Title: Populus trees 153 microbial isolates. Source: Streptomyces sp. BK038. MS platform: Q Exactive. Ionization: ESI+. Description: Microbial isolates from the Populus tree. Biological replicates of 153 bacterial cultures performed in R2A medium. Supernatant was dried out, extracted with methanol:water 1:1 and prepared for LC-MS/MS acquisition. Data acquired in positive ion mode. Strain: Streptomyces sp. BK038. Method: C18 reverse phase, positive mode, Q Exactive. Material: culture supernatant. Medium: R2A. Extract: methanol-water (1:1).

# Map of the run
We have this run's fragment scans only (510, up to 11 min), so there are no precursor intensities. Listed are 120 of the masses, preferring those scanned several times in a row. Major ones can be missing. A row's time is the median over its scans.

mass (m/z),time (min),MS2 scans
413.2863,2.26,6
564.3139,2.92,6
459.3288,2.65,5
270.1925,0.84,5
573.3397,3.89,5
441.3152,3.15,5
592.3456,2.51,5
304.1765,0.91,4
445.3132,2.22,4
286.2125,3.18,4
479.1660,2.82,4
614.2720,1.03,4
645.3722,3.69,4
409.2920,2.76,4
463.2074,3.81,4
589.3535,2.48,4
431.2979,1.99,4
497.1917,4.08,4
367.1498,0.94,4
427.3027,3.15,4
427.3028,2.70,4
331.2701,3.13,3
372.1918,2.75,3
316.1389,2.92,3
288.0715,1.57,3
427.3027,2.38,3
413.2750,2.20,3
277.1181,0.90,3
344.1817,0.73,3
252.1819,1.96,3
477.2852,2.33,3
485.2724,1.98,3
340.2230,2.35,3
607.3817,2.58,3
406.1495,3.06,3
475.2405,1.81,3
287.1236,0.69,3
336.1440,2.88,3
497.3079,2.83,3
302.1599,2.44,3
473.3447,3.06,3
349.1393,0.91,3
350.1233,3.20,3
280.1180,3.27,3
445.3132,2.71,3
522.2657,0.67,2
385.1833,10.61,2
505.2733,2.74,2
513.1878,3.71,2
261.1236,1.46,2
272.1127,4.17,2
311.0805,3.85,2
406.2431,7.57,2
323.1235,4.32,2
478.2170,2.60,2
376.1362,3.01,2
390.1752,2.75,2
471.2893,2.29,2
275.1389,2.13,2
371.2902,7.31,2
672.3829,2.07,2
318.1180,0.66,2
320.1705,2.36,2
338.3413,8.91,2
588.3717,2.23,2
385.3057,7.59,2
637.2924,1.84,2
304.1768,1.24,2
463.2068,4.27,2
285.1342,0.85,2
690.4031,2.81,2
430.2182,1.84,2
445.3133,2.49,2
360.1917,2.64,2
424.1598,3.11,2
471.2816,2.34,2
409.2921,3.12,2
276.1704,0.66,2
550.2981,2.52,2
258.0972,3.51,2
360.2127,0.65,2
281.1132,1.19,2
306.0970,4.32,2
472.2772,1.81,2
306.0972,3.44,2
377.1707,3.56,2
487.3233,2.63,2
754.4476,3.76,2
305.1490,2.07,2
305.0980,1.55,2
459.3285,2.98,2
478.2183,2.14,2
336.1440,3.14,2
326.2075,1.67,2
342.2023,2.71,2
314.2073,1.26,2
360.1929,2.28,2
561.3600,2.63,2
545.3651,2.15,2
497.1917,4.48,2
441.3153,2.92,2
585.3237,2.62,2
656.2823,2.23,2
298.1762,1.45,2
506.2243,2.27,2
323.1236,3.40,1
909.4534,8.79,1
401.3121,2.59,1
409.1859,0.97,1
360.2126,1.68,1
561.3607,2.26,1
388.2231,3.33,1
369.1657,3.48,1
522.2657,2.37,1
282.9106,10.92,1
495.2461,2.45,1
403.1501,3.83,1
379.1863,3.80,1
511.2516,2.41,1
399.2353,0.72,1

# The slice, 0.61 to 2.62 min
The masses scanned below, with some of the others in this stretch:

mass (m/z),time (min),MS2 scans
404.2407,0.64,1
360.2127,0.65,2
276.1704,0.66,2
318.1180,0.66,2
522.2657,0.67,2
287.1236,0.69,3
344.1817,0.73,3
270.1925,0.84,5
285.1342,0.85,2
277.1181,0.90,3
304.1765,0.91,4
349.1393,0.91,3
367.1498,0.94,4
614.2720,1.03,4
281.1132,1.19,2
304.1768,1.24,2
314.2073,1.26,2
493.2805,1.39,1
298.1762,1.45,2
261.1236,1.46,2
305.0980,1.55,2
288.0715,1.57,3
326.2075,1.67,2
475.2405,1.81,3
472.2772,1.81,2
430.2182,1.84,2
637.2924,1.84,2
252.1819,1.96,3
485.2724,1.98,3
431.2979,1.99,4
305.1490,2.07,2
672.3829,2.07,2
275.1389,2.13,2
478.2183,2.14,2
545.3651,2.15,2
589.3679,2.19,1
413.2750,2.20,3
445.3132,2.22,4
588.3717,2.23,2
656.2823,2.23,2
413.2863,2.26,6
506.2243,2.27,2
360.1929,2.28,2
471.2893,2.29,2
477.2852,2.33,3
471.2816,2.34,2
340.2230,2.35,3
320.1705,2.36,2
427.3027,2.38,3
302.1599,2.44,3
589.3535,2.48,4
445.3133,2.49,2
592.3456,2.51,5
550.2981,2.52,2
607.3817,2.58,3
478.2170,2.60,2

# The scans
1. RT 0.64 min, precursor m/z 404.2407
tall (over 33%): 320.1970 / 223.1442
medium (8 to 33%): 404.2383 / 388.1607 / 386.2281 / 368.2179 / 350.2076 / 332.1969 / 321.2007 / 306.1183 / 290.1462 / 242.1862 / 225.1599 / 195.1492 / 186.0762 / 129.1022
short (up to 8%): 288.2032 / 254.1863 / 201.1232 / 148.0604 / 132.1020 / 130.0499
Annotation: Likely formula C18H33N3O7 ([M+H]+, ion C18H34N3O7+).
Assigned peaks: 129.1022 = C6H13N2O+ | 130.0499 = C5H8NO3+ | 132.1020 = C6H14NO2+ | 148.0604 = C5H10NO4+ | 186.0762 = C8H12NO4+ | 195.1492 = C11H19N2O+ | 201.1232 = C9H17N2O3+ | 223.1442 = C12H19N2O2+ | 225.1599 = C12H21N2O2+ | 242.1862 = C12H24N3O2+ | 254.1863 = C13H24N3O2+ | 320.1970 = C17H26N3O3+ | 332.1969 = C18H26N3O3+ | 350.2076 = C18H28N3O4+ | 368.2179 = C18H30N3O5+ | 386.2281 = C18H32N3O6+ | 404.2383 = C18H34N3O7+ precursor

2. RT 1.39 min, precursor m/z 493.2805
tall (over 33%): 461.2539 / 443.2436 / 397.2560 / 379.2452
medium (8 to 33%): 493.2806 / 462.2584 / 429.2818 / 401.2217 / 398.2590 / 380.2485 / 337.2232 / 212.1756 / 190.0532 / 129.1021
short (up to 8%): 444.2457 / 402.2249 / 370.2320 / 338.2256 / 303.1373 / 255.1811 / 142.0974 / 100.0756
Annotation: Mass differences fit CH4O to 461.2539. Low-mass fragments fit 142.0974 C6H12N3O+, 129.1021 C6H13N2O+.

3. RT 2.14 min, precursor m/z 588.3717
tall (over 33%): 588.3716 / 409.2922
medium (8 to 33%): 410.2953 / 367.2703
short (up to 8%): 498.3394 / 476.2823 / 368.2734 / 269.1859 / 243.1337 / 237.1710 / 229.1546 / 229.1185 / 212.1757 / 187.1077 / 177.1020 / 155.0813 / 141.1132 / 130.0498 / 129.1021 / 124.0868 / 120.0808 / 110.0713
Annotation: Low-mass fragments fit 129.1021 C6H13N2O+, 120.0808 C8H10N+.

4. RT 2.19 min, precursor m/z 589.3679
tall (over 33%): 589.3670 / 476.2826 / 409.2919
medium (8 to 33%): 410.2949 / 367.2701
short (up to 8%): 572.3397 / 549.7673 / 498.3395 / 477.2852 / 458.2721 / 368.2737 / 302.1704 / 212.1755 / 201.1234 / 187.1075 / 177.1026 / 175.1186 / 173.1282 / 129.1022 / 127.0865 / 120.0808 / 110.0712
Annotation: Likely formula C25H48N8O8 ([M+H]+, ion C25H49N8O8+). A better scan would help confirm this.
Assigned peaks: 110.0712 = C5H8N3+ | 120.0808 = C8H10N+ | 127.0865 = C6H11N2O+ | 129.1022 = C6H13N2O+ | 173.1282 = C8H17N2O2+ | 175.1186 = C6H15N4O2+ | 177.1026 = C10H13N2O+ | 187.1075 = C8H15N2O3+ | 201.1234 = C9H17N2O3+ | 212.1755 = C11H22N3O+ | 302.1704 = C13H24N3O5+ | 458.2721 = C19H36N7O6+ | 476.2826 = C19H38N7O7+ | 498.3395 = C23H44N7O5+ | 572.3397 = C25H46N7O8+ | 589.3670 = C25H49N8O8+ precursor

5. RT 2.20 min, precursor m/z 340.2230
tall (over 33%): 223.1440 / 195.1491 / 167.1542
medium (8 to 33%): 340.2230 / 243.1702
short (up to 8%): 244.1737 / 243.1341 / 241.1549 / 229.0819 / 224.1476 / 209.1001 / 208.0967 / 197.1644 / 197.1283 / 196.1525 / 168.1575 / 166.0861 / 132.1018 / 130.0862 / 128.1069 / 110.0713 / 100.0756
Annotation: Tentative composition C17H30N3O4+.
Assigned peaks: 167.1542 = C10H19N2+ | 195.1491 = C11H19N2O+ | 223.1440 = C12H19N2O2+ | 243.1702 = C12H23N2O3+ | 340.2230 = C17H30N3O4+ precursor

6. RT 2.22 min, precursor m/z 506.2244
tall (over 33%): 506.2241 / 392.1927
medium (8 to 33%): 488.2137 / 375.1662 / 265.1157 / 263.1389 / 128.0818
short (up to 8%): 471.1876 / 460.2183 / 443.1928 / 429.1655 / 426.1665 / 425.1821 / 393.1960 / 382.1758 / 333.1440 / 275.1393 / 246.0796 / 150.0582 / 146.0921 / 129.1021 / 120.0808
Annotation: Tentative composition C23H32N5O8+. A better scan would help confirm this.
Assigned peaks: 120.0808 = C8H10N+ | 128.0818 = C5H10N3O+ | 129.1021 = C6H13N2O+ | 146.0921 = C5H12N3O2+ | 263.1389 = C14H19N2O3+ | 275.1393 = C15H19N2O3+ | 333.1440 = C17H21N2O5+ | 375.1662 = C18H23N4O5+ | 382.1758 = C21H24N3O4+ | 392.1927 = C18H26N5O5+ | 425.1821 = C22H25N4O5+ | 426.1665 = C22H24N3O6+ | 429.1655 = C22H25N2O7+ | 443.1928 = C22H27N4O6+ | 460.2183 = C22H30N5O6+ | 471.1876 = C23H27N4O7+ | 488.2137 = C23H30N5O7+ | 506.2241 = C23H32N5O8+ precursor

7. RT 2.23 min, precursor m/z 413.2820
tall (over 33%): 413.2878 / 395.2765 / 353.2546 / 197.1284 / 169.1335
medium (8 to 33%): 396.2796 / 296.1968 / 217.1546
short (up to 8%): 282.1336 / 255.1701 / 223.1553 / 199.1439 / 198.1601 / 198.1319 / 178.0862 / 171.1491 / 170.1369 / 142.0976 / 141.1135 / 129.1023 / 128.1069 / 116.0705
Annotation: Low-mass fragments fit 169.1335 C9H17N2O+, 141.1135 C6H13N4+, 116.0705 C5H10NO2+.

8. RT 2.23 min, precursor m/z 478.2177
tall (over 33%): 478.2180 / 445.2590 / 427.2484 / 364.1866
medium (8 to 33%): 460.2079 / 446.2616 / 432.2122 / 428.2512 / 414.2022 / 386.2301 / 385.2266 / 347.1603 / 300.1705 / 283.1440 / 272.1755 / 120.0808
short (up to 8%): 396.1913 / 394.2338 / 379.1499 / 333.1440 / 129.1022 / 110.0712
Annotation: Likely formula C23H31N3O8 ([M+H]+, ion C23H32N3O8+).
Assigned peaks: 110.0712 = C5H8N3+ | 120.0808 = C8H10N+ | 129.1022 = C6H13N2O+ | 272.1755 = C16H22N3O+ | 283.1440 = C17H19N2O2+ | 300.1705 = C17H22N3O2+ | 333.1440 = C17H21N2O5+ | 347.1603 = C18H23N2O5+ | 364.1866 = C18H26N3O5+ | 379.1499 = C18H23N2O7+ | 394.2338 = C20H32N3O5+ | 396.1913 = C22H26N3O4+ | 414.2022 = C22H28N3O5+ | 432.2122 = C22H30N3O6+ | 460.2079 = C23H30N3O7+ | 478.2180 = C23H32N3O8+ precursor

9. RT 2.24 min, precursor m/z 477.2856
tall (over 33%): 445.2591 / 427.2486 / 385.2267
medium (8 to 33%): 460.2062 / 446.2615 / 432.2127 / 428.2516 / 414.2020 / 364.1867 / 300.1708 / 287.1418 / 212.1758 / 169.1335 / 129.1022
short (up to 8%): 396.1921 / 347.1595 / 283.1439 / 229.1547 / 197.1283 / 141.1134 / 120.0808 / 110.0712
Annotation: Mass differences fit CH4O to 445.2591. Low-mass fragments fit 169.1335 C9H17N2O+, 141.1134 C6H13N4+, 129.1022 C6H13N2O+, 120.0808 C8H10N+, 110.0712 C5H8N3+.

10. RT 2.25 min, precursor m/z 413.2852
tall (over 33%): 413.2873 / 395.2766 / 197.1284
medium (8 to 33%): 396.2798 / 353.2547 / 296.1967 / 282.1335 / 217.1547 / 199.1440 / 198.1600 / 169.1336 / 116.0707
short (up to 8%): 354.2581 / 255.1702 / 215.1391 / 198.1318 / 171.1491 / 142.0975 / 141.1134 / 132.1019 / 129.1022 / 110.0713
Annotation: Low-mass fragments fit 171.1491 C9H19N2O+, 169.1336 C9H17N2O+, 142.0975 C6H12N3O+, 116.0707 C5H10NO2+. Ranked ion formulas (unconfirmed): C18H41N2O8+ 0.43; C19H37N6O4+ 0.36. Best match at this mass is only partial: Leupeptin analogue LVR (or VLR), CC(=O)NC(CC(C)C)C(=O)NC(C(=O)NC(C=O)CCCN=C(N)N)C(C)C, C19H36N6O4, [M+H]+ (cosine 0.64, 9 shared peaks).

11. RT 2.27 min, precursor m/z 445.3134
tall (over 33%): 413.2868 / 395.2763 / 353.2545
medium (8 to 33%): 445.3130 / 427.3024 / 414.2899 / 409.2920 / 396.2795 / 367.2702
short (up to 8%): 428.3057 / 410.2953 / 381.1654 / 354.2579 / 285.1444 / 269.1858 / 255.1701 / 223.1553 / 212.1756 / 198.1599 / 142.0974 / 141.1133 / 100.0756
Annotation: Tentative composition C20H41N6O5+. This ion alone may not settle the call.
Assigned peaks: 141.1133 = C6H13N4+ | 142.0974 = C6H12N3O+ | 198.1599 = C10H20N3O+ | 255.1701 = C13H23N2O3+ | 353.2545 = C18H33N4O3+ | 367.2702 = C19H35N4O3+ | 395.2763 = C19H35N6O3+ | 409.2920 = C20H37N6O3+ | 413.2868 = C19H37N6O4+ | 427.3024 = C20H39N6O4+ | 445.3130 = C20H41N6O5+ precursor

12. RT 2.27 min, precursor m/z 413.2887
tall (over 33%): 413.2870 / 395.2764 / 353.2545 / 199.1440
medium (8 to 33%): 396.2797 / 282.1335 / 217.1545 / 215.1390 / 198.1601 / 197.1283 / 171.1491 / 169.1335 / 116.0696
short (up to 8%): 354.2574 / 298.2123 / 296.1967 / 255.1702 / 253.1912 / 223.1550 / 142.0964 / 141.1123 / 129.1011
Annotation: Low-mass fragments fit 171.1491 C9H19N2O+, 169.1335 C9H17N2O+. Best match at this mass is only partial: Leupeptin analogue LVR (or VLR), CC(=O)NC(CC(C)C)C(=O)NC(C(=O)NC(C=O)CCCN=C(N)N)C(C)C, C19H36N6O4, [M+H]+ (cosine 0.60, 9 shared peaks).

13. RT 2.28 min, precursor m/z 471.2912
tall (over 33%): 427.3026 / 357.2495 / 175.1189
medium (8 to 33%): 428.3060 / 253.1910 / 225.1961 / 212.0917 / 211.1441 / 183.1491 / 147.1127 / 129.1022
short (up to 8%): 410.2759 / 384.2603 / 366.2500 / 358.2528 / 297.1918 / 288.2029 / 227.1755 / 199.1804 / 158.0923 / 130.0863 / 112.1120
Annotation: Tentative composition C20H43N2O10+. This ion alone may not settle the call.
Assigned peaks: 112.1120 = C7H14N+ | 129.1022 = C6H13N2O+ | 130.0863 = C6H12NO2+ | 147.1127 = C6H15N2O2+ | 183.1491 = C10H19N2O+ | 211.1441 = C11H19N2O2+ | 212.0917 = C10H14NO4+ | 225.1961 = C13H25N2O+ | 253.1910 = C14H25N2O2+ | 366.2500 = C17H36NO7+ | 410.2759 = C19H40NO8+ | 427.3026 = C19H43N2O8+

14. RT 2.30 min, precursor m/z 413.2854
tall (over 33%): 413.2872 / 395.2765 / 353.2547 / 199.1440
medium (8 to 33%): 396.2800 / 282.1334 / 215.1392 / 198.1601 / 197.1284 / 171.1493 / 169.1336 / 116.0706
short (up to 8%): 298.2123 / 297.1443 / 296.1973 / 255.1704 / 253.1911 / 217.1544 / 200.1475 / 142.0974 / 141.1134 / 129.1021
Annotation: [M+H]+ of C19H36N6O4; a weak lead is Leupeptin analogue LVR (or VLR), CC(=O)NC(CC(C)C)C(=O)NC(C(=O)NC(C=O)CCCN=C(N)N)C(C)C or something close to it. A better scan would help confirm this.
Assigned peaks: 116.0706 = C5H10NO2+ | 129.1021 = C6H13N2O+ | 141.1134 = C6H13N4+ | 142.0974 = C6H12N3O+ | 169.1336 = C9H17N2O+ | 171.1493 = C9H19N2O+ | 197.1284 = C10H17N2O2+ | 198.1601 = C10H20N3O+ | 199.1440 = C10H19N2O2+ | 215.1392 = C10H19N2O3+ | 217.1544 = C10H21N2O3+ | 253.1911 = C14H25N2O2+ | 255.1704 = C13H23N2O3+ | 282.1334 = C12H18N4O4+• | 298.2123 = C15H28N3O3+ | 353.2547 = C18H33N4O3+ | 395.2765 = C19H35N6O3+ | 413.2872 = C19H37N6O4+ precursor
Structure candidates for C19H36N6O4 [M+H]+, most likely first: 30% Leupeptin analogue LVR (or VLR), CC(=O)NC(CC(C)C)C(=O)NC(C(=O)NC(C=O)CCCN=C(N)N)C(C)C | 5% CC(=O)NC(CC(C)C)C(=O)NC(C(=O)NC1CCCN(C(=N)N)C1O)C(C)C | 5% CC(=O)NC(C(=O)NC(CC(C)C)C(=O)NC(C=O)CCCN=C(N)N)C(C)C | 60% other

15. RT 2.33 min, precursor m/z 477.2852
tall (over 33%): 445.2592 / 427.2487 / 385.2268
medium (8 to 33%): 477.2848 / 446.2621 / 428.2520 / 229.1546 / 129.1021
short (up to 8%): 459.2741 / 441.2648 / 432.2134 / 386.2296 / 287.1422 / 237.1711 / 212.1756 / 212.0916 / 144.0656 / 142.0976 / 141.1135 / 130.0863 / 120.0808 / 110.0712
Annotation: Mass differences fit CH4O to 445.2592. Low-mass fragments fit 144.0656 C6H10NO3+, 129.1021 C6H13N2O+, 120.0808 C8H10N+, 110.0712 C5H8N3+. Ranked ion formulas (unconfirmed): C28H37N4O3+ 0.14.

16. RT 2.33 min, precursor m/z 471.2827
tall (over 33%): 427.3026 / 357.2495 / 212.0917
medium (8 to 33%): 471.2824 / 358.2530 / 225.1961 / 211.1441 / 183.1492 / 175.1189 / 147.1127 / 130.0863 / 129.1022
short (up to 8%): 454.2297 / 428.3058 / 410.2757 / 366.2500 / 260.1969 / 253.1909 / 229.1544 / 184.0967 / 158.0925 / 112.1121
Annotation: Likely formula C22H38N4O7 ([M+H]+, ion C22H39N4O7+).
Assigned peaks: 129.1022 = C6H13N2O+ | 130.0863 = C6H12NO2+ | 147.1127 = C6H15N2O2+ | 175.1189 = C6H15N4O2+ | 183.1492 = C10H19N2O+ | 184.0967 = C9H14NO3+ | 211.1441 = C11H19N2O2+ | 212.0917 = C10H14NO4+ | 225.1961 = C13H25N2O+ | 253.1909 = C14H25N2O2+ | 260.1969 = C12H26N3O3+ | 357.2495 = C17H33N4O4+ | 471.2824 = C22H39N4O7+ precursor

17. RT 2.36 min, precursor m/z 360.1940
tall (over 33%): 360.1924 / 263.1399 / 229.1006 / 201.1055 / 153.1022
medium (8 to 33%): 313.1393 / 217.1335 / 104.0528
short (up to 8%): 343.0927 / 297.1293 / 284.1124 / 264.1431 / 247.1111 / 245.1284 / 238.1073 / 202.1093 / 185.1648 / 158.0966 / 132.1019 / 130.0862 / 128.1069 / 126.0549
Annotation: Likely formula C16H29N3O4S ([M+H]+, ion C16H30N3O4S+).
Assigned peaks: 104.0528 = C4H10NS+ | 126.0549 = C6H8NO2+ | 128.1069 = C7H14NO+ | 130.0862 = C6H12NO2+ | 132.1019 = C6H14NO2+ | 153.1022 = C8H13N2O+ | 158.0966 = C11H12N+ | 185.1648 = C10H21N2O+ | 201.1055 = C9H17N2OS+ | 217.1335 = C13H17N2O+ | 229.1006 = C10H17N2O2S+ | 238.1073 = C12H16NO4+ | 245.1284 = C14H17N2O2+ | 247.1111 = C10H19N2O3S+ | 263.1399 = C14H19N2O3+ | 360.1924 = C16H30N3O4S+ precursor

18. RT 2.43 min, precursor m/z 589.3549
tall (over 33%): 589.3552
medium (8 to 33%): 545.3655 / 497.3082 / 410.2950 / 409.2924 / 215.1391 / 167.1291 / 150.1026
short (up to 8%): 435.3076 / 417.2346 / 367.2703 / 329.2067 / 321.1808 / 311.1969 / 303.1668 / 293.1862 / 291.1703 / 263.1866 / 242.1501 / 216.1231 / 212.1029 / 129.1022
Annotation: Mass differences fit CO2 to 545.3655, C6H12O6 to 409.2924. Ranked ion formulas (unconfirmed): C26H49N6O9+ 0.77. The first would be C26H48N6O9 as [M+H]+. Assuming C26H49N6O9+: assigned product ions: 545.3655 C25H49N6O7+, 497.3082 C23H41N6O6+, 417.2346 C18H33N4O7+, 329.2067 C16H29N2O5+, 321.1808 C17H25N2O4+, 303.1668 C12H23N4O5+, 293.1862 C16H25N2O3+, 291.1703 C16H23N2O3+, 263.1866 C14H23N4O+, 242.1501 C11H20N3O3+, 216.1231 C10H18NO4+, 215.1391 C10H19N2O3+, 212.1029 C9H14N3O3+, 167.1291 C8H15N4+, 150.1026 C8H12N3+, 129.1022 C6H13N2O+.

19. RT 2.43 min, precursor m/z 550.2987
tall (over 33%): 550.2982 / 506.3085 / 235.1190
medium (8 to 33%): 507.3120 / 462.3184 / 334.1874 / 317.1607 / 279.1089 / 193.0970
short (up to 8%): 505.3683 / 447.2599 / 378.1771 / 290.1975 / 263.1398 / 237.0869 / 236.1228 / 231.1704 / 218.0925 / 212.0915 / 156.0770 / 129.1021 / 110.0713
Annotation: Tentative composition C25H40N7O7+.
Assigned peaks: 110.0713 = C5H8N3+ | 129.1021 = C6H13N2O+ | 156.0770 = C6H10N3O2+ | 193.0970 = C10H13N2O2+ | 212.0915 = C10H14NO4+ | 218.0925 = C11H12N3O2+ | 231.1704 = C11H23N2O3+ | 235.1190 = C11H15N4O2+ | 237.0869 = C11H13N2O4+ | 263.1398 = C14H19N2O3+ | 279.1089 = C12H15N4O4+ | 290.1975 = C15H24N5O+ | 378.1771 = C17H24N5O5+ | 447.2599 = C23H35N4O5+ | 462.3184 = C23H40N7O3+ | 506.3085 = C24H40N7O5+ | 550.2982 = C25H40N7O7+ precursor

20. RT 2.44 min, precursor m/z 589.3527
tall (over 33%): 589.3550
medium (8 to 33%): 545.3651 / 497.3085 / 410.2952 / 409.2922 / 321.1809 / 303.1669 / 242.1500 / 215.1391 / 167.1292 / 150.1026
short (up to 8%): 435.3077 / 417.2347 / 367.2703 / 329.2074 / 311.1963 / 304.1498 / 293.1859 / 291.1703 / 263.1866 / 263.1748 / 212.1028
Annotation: Low-mass fragments fit 167.1292 C8H15N4+, 150.1026 C8H12N3+.

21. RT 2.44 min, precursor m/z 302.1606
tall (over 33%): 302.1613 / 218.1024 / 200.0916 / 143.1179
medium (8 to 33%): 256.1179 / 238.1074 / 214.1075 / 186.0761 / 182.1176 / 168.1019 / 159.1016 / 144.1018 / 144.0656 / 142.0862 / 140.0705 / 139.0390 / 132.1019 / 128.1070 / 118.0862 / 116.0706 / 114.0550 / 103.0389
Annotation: Tentative composition C14H24NO6+. A better scan would help confirm this.
Assigned peaks: 103.0389 = C4H7O3+ | 114.0550 = C5H8NO2+ | 116.0706 = C5H10NO2+ | 118.0862 = C5H12NO2+ | 128.1070 = C7H14NO+ | 132.1019 = C6H14NO2+ | 139.0390 = C7H7O3+ | 140.0705 = C7H10NO2+ | 142.0862 = C7H12NO2+ | 144.0656 = C6H10NO3+ | 144.1018 = C7H14NO2+ | 159.1016 = C8H15O3+ | 168.1019 = C9H14NO2+ | 182.1176 = C10H16NO2+ | 186.0761 = C8H12NO4+ | 200.0916 = C9H14NO4+ | 214.1075 = C10H16NO4+ | 218.1024 = C9H16NO5+ | 238.1074 = C12H16NO4+ | 256.1179 = C12H18NO5+ | 302.1613 = C14H24NO6+ precursor

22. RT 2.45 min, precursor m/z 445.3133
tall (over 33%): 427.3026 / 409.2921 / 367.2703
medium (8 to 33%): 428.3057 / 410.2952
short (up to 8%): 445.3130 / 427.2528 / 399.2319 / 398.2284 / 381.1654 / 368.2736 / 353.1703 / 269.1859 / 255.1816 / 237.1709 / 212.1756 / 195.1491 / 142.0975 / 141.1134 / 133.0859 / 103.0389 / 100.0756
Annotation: Tentative composition C20H41N6O5+. This ion alone may not settle the call.
Assigned peaks: 141.1134 = C6H13N4+ | 142.0975 = C6H12N3O+ | 212.1756 = C11H22N3O+ | 269.1859 = C14H25N2O3+ | 367.2703 = C19H35N4O3+ | 409.2921 = C20H37N6O3+ | 427.3026 = C20H39N6O4+ | 445.3130 = C20H41N6O5+ precursor

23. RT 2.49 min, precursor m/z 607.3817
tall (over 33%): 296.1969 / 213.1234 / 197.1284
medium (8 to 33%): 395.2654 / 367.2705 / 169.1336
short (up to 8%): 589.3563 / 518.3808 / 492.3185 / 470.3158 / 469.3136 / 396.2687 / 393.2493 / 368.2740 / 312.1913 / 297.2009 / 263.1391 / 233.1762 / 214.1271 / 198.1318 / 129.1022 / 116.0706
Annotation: [M+H]+ of C30H50N6O7; a weak lead is CC(C)C(NC(=O)C1CCCN1)C(=O)NC(C(=O)NC(C(=O)N1CCCC1C(=O)N1CCCC1C(=O)O)C(C)C)C(C)C or something close to it.
Assigned peaks: 116.0706 = C5H10NO2+ | 169.1336 = C9H17N2O+ | 197.1284 = C10H17N2O2+ | 213.1234 = C10H17N2O3+ | 296.1969 = C15H26N3O3+ | 395.2654 = C20H35N4O4+

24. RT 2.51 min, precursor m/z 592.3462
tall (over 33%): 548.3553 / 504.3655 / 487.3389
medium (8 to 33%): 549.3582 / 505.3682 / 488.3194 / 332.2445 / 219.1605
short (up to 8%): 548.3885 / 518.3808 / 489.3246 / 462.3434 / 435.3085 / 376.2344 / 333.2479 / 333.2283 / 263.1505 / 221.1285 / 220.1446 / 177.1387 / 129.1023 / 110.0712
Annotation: Mass differences fit CO2 to 548.3553. Low-mass fragments fit 129.1023 C6H13N2O+.

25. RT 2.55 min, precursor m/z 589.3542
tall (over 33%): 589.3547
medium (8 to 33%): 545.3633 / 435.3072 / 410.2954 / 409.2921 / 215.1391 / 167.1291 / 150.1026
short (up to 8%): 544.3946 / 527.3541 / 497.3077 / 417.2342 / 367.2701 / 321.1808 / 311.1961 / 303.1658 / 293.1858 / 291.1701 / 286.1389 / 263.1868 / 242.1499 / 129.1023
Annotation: Tentative composition C26H49N6O9+. A better scan would help confirm this.
Assigned peaks: 129.1023 = C6H13N2O+ | 150.1026 = C8H12N3+ | 167.1291 = C8H15N4+ | 215.1391 = C10H19N2O3+ | 242.1499 = C11H20N3O3+ | 263.1868 = C14H23N4O+ | 286.1389 = C12H20N3O5+ | 291.1701 = C16H23N2O3+ | 293.1858 = C16H25N2O3+ | 303.1658 = C12H23N4O5+ | 311.1961 = C16H27N2O4+ | 409.2921 = C20H37N6O3+ | 417.2342 = C18H33N4O7+ | 497.3077 = C23H41N6O6+ | 527.3541 = C25H47N6O6+ | 589.3547 = C26H49N6O9+ precursor
Structure candidates for C26H48N6O9 [M+H]+, most likely first: 9% CC(=O)N(O)CCCCCNC(=O)CCC(=O)N(O)CCCCCNC(=O)CCC(=O)N(O)CCCCCNC=O | 3% CC(=O)NCCCCN(O)C(=O)CCC(=O)NCCCCCN(O)C(=O)CCC(=O)NCCCCCN(O)C(C)=O (in silico) | 88% other

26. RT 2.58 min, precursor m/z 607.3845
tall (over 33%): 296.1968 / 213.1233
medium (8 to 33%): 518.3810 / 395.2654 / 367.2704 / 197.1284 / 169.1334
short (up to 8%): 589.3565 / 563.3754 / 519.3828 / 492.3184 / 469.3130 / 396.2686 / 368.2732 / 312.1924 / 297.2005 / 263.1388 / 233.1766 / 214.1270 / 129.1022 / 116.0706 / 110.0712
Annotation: [M+H]+ of C30H50N6O7; a weak lead is CC(C)C(NC(=O)C1CCCN1)C(=O)NC(C(=O)NC(C(=O)N1CCCC1C(=O)N1CCCC1C(=O)O)C(C)C)C(C)C or something close to it. Class: Polypeptides.
Assigned peaks: 116.0706 = C5H10NO2+ | 129.1022 = C6H13N2O+ | 169.1334 = C9H17N2O+ | 197.1284 = C10H17N2O2+ | 213.1233 = C10H17N2O3+ | 233.1766 = C13H21N4+ | 263.1388 = C14H19N2O3+ | 296.1968 = C15H26N3O3+ | 395.2654 = C20H35N4O4+

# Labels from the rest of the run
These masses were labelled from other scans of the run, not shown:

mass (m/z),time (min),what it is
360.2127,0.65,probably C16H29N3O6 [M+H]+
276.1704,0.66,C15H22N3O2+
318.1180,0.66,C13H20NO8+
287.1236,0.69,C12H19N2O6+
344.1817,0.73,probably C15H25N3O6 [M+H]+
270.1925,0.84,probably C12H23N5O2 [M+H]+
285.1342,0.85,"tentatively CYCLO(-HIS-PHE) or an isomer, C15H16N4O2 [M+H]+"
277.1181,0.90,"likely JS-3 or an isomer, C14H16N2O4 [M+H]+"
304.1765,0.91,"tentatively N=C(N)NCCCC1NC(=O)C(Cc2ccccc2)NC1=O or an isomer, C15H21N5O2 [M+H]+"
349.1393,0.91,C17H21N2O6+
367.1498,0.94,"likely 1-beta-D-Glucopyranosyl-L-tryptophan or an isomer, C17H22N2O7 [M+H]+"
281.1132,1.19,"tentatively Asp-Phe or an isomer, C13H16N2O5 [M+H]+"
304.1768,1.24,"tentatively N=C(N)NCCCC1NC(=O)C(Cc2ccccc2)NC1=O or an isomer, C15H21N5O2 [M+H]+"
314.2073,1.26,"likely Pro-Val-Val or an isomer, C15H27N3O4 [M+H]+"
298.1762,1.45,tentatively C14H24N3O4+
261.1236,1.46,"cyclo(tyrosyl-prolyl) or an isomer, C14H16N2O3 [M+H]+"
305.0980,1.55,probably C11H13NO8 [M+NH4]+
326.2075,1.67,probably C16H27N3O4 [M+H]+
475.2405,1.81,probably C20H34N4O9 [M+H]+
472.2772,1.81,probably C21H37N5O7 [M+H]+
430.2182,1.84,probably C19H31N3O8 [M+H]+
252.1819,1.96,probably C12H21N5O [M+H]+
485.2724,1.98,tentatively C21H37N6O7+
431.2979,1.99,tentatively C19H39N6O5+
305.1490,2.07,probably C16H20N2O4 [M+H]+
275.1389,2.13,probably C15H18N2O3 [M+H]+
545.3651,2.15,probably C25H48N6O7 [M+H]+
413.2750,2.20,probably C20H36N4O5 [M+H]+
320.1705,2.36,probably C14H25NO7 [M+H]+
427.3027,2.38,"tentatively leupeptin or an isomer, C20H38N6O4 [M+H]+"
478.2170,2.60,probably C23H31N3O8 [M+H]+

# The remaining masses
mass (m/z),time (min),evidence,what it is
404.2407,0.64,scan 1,probably C18H33N3O7 [M+H]+
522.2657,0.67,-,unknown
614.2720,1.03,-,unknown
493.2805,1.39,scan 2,unknown
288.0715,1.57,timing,probably [M+H]+ of the molecule that gives 305.0980 (C11H13NO8)
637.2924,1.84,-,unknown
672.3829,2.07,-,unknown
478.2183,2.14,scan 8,probably C23H31N3O8 [M+H]+
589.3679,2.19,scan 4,probably C25H48N8O8 [M+H]+
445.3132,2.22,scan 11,tentatively C20H41N6O5+
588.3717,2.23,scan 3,unknown
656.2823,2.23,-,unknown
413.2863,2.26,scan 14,"tentatively Leupeptin analogue LVR (or VLR) or an isomer, C19H36N6O4 [M+H]+"
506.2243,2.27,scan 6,tentatively C23H32N5O8+
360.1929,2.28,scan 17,probably C16H29N3O4S [M+H]+
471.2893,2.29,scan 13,tentatively C20H43N2O10+
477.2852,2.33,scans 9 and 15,unknown
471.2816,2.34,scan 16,probably C22H38N4O7 [M+H]+
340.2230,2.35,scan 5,tentatively C17H30N3O4+
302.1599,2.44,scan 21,tentatively C14H24NO6+
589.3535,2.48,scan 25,tentatively C26H49N6O9+
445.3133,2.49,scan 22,tentatively C20H41N6O5+
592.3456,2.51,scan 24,unknown
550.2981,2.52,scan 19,tentatively C25H40N7O7+
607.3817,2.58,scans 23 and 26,"tentatively CC(C)C(NC(=O)C1CCCN1)C(=O)NC(C(=O)NC(C(=O)N1CCCC1C(=O)N1CCCC1C(=O)O)C(C)C)C(C)C or an isomer, C30H50N6O7 [M+H]+"

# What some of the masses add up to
- At 1.55 min, 2 masses probably come from one molecule, C11H13NO8: 305.0980 [M+NH4]+ and 288.0715 [M+H]+.